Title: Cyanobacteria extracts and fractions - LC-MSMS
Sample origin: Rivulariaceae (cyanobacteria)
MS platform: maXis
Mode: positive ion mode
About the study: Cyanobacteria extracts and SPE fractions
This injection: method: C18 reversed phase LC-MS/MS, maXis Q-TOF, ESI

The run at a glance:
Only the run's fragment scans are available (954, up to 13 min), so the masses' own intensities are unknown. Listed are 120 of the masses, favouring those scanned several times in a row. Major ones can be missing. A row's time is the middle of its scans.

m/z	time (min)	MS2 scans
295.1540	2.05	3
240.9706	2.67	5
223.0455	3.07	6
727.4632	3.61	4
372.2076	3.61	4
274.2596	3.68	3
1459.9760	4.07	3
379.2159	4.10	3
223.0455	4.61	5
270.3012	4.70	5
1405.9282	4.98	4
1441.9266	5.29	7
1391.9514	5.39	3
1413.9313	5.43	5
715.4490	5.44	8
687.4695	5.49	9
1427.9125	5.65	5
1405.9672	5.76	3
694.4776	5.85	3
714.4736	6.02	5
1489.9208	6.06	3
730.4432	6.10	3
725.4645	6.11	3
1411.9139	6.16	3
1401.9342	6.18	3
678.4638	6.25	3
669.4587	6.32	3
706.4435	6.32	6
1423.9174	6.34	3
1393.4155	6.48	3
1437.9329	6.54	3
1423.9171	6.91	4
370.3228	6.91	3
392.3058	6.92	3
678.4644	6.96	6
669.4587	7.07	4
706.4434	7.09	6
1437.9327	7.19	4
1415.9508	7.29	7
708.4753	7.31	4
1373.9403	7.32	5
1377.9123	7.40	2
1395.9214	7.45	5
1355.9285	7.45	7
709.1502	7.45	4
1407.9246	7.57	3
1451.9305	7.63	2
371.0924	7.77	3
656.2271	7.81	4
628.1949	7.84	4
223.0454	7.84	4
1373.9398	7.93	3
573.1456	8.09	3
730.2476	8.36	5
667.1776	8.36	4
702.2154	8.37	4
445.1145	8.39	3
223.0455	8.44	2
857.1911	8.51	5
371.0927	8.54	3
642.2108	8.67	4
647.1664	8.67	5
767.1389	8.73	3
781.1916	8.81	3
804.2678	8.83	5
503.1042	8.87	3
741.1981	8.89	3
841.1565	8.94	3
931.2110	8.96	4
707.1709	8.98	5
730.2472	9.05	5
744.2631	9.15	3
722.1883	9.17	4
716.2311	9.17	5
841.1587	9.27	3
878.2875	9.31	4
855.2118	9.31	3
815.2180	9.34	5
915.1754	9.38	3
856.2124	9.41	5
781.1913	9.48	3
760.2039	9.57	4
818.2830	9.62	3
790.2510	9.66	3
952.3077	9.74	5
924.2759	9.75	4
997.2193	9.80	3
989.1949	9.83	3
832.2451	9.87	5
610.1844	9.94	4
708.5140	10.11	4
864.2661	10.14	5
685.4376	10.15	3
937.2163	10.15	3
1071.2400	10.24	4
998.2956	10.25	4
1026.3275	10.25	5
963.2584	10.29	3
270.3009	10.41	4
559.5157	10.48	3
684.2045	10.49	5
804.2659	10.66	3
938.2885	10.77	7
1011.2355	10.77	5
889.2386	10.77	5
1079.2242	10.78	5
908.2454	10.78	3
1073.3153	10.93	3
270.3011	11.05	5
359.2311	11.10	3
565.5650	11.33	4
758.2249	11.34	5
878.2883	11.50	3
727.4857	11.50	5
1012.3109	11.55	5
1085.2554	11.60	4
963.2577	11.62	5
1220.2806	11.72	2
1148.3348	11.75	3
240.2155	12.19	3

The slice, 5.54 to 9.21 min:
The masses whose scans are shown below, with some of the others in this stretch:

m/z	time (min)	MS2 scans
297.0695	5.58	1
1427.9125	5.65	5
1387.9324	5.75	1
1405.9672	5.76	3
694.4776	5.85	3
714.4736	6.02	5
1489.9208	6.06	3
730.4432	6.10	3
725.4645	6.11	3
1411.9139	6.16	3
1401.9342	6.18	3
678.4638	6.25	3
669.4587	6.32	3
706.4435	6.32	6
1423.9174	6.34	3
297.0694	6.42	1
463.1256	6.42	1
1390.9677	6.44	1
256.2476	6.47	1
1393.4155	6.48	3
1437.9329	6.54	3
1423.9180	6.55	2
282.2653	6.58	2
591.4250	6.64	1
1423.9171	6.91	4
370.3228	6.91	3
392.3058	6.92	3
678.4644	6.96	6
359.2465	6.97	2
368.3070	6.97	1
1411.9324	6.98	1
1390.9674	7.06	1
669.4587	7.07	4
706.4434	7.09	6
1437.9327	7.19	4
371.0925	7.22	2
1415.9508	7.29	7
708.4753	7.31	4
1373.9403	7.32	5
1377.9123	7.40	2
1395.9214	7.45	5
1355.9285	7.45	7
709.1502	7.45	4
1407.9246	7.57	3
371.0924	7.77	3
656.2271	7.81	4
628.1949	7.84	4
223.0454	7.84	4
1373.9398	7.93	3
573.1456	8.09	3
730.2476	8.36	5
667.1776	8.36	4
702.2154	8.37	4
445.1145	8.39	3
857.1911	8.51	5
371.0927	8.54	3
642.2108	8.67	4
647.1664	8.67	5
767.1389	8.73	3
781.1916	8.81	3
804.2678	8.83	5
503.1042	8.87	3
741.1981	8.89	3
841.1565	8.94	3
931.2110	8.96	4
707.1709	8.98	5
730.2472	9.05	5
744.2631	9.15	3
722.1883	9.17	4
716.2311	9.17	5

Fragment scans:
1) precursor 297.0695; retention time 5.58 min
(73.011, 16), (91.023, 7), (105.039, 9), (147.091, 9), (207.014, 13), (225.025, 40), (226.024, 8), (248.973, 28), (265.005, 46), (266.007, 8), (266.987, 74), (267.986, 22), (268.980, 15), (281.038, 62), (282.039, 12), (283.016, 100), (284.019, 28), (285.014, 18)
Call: Likely metal adduct ion.

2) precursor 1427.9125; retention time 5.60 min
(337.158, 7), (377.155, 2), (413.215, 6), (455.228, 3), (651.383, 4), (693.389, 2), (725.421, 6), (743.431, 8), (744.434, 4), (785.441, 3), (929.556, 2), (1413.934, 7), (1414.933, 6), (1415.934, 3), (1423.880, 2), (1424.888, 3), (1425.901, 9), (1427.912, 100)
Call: Best ion formula, uncertain: C76H124N8NaO16+. This ion alone may not settle the call.

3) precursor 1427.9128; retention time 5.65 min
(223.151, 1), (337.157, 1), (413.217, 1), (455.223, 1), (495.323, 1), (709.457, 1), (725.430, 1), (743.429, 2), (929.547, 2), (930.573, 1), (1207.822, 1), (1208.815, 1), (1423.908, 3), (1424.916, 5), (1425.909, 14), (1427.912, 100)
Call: Best ion formula, uncertain: C76H124N8NaO16+. This ion alone may not settle the call.

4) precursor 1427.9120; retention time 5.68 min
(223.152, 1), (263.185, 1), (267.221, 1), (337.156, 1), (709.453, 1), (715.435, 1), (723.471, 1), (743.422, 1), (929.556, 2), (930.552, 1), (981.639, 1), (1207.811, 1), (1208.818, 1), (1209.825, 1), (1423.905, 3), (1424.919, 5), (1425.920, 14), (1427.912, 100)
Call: Best ion formula, uncertain: C76H124N8NaO16+. This ion alone may not settle the call.

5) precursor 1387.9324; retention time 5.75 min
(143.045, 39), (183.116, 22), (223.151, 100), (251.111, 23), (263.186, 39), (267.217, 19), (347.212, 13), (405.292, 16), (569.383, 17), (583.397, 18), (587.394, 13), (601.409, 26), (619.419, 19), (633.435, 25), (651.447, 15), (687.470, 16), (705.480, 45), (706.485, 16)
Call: Best ion formula, uncertain: C78H131O20+. Some main peaks are unassigned, so the spectrum may be mixed.

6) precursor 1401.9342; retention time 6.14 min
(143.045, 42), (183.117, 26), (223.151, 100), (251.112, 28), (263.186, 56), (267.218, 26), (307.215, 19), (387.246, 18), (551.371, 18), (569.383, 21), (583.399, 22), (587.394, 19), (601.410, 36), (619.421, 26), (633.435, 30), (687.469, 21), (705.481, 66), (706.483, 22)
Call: Fragment formulas: 263.186 C13H27O5+, 251.112 C10H19O7+. C75H133O23+; most likely C75H132O23 as [M+H]+. No structure assigned. Some main peaks are unassigned, so the spectrum may be mixed.

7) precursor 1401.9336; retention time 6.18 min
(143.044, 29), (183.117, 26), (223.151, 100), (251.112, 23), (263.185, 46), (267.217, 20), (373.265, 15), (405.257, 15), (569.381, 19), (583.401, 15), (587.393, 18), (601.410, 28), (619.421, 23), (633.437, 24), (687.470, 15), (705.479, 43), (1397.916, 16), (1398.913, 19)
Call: C75H133O23+; most likely C75H132O23 as [M+H]+. No structure assigned. Some main peaks are unassigned, so the spectrum may be mixed.

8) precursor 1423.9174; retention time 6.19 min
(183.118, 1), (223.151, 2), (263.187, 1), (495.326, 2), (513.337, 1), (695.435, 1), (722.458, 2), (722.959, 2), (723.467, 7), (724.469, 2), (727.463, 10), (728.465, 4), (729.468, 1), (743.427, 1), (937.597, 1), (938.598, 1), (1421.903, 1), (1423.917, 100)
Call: Best ion formula, uncertain: C75H119N14O13+. This scan alone may not settle the call.

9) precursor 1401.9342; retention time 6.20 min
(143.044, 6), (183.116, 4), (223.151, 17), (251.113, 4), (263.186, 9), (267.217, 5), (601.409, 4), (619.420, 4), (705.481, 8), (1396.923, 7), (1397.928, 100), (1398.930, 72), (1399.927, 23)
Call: The ion is C75H133O23+. This scan alone may not settle the call. Some main peaks are unassigned, so the spectrum may be mixed.

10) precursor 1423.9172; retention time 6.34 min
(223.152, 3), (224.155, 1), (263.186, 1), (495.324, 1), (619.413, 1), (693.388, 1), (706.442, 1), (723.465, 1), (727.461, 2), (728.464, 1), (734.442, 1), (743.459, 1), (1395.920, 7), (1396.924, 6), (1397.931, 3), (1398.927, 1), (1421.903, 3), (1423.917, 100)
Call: Best ion formula, uncertain: C75H119N14O13+. This scan alone may not settle the call.

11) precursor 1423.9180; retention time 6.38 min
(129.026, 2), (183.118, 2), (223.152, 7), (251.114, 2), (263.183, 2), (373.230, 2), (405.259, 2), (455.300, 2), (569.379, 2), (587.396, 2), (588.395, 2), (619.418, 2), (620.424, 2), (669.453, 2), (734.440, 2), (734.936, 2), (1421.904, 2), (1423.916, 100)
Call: Best ion formula, uncertain: C75H119N14O13+. This scan alone may not settle the call.

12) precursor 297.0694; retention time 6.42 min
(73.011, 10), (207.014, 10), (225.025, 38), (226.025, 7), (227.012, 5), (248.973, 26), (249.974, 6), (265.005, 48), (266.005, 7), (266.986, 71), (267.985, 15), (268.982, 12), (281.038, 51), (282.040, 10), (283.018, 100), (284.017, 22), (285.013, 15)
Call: Likely metal adduct ion.

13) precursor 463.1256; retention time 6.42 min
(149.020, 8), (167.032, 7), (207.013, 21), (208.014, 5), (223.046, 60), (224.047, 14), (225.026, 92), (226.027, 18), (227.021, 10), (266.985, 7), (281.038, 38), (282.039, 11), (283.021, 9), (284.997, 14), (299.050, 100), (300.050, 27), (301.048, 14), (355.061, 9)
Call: Best ion formula, uncertain: C22H23O11+. This ion alone may not settle the call.

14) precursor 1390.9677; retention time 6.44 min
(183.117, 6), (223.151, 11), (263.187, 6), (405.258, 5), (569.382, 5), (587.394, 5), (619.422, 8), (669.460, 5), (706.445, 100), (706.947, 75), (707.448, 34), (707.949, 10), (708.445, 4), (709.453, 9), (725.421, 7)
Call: The ion is C74H136NO22+. This ion alone may not settle the call. Some main peaks are unassigned, so the spectrum may be mixed.

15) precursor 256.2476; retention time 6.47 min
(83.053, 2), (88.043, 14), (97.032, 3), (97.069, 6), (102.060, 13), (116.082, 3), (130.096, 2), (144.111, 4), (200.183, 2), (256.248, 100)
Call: Losses from the precursor: C4H8 to 200.183.

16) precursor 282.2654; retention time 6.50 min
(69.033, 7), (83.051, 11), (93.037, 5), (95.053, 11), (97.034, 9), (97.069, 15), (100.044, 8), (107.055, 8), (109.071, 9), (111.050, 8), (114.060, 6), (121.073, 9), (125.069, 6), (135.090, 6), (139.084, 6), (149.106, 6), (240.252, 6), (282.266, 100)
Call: Losses from the precursor: C2H2O to 240.252.

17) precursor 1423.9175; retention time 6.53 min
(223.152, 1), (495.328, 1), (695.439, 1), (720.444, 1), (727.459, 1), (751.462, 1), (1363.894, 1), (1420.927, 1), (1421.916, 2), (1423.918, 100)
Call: Best ion formula, uncertain: C75H119N14O13+. This scan alone may not settle the call.

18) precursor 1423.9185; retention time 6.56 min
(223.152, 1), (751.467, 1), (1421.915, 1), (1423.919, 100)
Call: Best ion formula, uncertain: C75H119N14O13+. This scan alone may not settle the call.

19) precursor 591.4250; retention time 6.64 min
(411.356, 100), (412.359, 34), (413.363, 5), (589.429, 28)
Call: Formula candidates: C30H59N2O9+ 0.12. Losses from the precursor: C6H12O6 to 411.356.

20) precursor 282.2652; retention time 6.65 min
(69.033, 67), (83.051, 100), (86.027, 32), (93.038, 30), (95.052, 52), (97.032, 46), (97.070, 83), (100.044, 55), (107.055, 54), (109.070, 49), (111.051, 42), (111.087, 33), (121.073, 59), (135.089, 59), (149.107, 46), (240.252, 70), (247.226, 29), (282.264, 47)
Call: Losses from the precursor: H2O + NH3 to 247.226, C2H2O to 240.252.

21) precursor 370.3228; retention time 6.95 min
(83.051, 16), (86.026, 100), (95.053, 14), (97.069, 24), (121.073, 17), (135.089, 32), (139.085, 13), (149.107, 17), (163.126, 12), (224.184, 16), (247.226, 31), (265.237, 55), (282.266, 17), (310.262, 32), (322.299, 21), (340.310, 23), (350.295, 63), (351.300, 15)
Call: Losses from the precursor: CH2O to 340.310. Fragments with one fitting formula: 149.107 C9H13N2+.

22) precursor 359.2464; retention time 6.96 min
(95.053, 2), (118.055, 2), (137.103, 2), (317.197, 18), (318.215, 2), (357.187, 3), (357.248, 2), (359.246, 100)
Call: Formula candidates: C20H31N4O2+ 0.13. Losses from the precursor: C3H6 to 317.197.

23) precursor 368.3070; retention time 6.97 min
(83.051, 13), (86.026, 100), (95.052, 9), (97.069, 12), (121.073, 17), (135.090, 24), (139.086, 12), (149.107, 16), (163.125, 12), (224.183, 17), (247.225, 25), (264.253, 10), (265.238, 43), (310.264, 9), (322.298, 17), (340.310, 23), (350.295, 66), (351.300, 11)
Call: Losses from the precursor: H2O to 350.295, CO to 340.310, CH2O2 to 322.298.

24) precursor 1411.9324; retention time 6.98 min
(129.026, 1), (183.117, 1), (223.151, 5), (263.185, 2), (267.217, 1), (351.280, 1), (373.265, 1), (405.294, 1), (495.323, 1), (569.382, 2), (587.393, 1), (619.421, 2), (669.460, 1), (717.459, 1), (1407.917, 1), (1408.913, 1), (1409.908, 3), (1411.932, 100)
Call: Best ion formula, uncertain: C78H132NaO20+. This scan alone may not settle the call.

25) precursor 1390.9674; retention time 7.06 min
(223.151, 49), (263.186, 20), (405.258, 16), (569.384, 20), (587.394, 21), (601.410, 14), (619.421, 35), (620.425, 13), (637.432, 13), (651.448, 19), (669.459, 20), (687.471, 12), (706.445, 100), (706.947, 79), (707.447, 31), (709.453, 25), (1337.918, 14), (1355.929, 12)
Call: Best ion formula, uncertain: C74H136NO22+. This ion alone may not settle the call. Some main peaks are unassigned, so the spectrum may be mixed.

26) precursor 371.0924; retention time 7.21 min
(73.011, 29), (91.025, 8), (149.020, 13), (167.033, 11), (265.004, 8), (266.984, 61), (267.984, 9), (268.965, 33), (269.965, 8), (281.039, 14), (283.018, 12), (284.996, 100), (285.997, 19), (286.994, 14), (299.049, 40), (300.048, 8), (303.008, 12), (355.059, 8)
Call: Likely iron adduct ion: FeC14H23N2O6+. This scan alone may not settle the call.

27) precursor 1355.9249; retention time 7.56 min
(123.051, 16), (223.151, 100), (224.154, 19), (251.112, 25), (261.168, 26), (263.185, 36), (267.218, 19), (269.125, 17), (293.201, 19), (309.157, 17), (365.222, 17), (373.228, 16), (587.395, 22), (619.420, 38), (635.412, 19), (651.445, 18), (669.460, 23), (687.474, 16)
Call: The ion is C74H131O21+. Some main peaks are unassigned, so the spectrum may be mixed.

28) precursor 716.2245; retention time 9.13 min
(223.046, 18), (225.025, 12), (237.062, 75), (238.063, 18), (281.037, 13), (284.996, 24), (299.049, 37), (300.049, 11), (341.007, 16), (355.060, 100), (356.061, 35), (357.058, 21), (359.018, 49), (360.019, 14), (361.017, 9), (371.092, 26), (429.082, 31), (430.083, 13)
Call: Formula candidates: C34H38NO16+ 0.26.

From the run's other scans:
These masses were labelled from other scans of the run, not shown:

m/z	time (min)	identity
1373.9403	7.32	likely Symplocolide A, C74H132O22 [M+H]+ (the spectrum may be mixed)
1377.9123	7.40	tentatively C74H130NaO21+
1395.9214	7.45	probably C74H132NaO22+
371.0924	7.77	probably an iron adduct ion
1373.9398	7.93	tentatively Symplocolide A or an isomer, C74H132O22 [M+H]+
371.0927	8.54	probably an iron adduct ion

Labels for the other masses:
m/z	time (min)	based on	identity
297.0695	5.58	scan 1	probably a metal adduct ion
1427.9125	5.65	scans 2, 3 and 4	tentatively C76H124N8NaO16+
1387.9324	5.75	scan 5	tentatively C78H131O20+ (the spectrum may be mixed)
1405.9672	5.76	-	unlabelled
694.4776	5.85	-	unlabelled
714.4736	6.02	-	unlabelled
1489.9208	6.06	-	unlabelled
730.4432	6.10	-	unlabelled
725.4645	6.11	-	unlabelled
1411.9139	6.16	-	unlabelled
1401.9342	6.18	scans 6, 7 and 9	probably C75H132O23 [M+H]+ (the spectrum may be mixed)
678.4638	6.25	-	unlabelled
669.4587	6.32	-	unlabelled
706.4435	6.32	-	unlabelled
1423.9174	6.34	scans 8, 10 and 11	tentatively C75H119N14O13+
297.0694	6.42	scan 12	probably a metal adduct ion
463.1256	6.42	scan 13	tentatively C22H23O11+
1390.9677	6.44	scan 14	probably C74H136NO22+ (the spectrum may be mixed)
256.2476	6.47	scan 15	unlabelled
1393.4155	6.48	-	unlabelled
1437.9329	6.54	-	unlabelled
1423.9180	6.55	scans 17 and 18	tentatively C75H119N14O13+
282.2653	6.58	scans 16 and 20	unlabelled
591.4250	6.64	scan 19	unlabelled
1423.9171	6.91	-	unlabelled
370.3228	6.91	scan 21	unlabelled
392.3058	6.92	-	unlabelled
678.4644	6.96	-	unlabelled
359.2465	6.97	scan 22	unlabelled
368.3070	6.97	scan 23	unlabelled
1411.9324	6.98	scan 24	tentatively C78H132NaO20+
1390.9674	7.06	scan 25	tentatively C74H136NO22+ (the spectrum may be mixed)
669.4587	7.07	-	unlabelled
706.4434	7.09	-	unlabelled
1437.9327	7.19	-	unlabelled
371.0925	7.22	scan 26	probably an iron adduct ion
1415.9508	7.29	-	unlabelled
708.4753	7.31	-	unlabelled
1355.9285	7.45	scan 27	probably C74H131O21+ (the spectrum may be mixed)
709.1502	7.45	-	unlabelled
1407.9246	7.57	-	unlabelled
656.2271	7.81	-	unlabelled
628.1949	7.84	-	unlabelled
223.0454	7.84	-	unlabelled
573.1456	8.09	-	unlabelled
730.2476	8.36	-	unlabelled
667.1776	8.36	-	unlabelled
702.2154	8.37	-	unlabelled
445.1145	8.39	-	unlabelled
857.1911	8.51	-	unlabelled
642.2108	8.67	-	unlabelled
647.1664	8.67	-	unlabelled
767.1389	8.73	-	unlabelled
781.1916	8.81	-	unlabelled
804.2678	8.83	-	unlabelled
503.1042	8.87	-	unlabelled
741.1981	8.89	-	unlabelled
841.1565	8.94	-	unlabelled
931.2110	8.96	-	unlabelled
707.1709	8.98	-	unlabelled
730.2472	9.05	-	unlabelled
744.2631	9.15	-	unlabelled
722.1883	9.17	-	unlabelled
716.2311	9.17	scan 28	unlabelled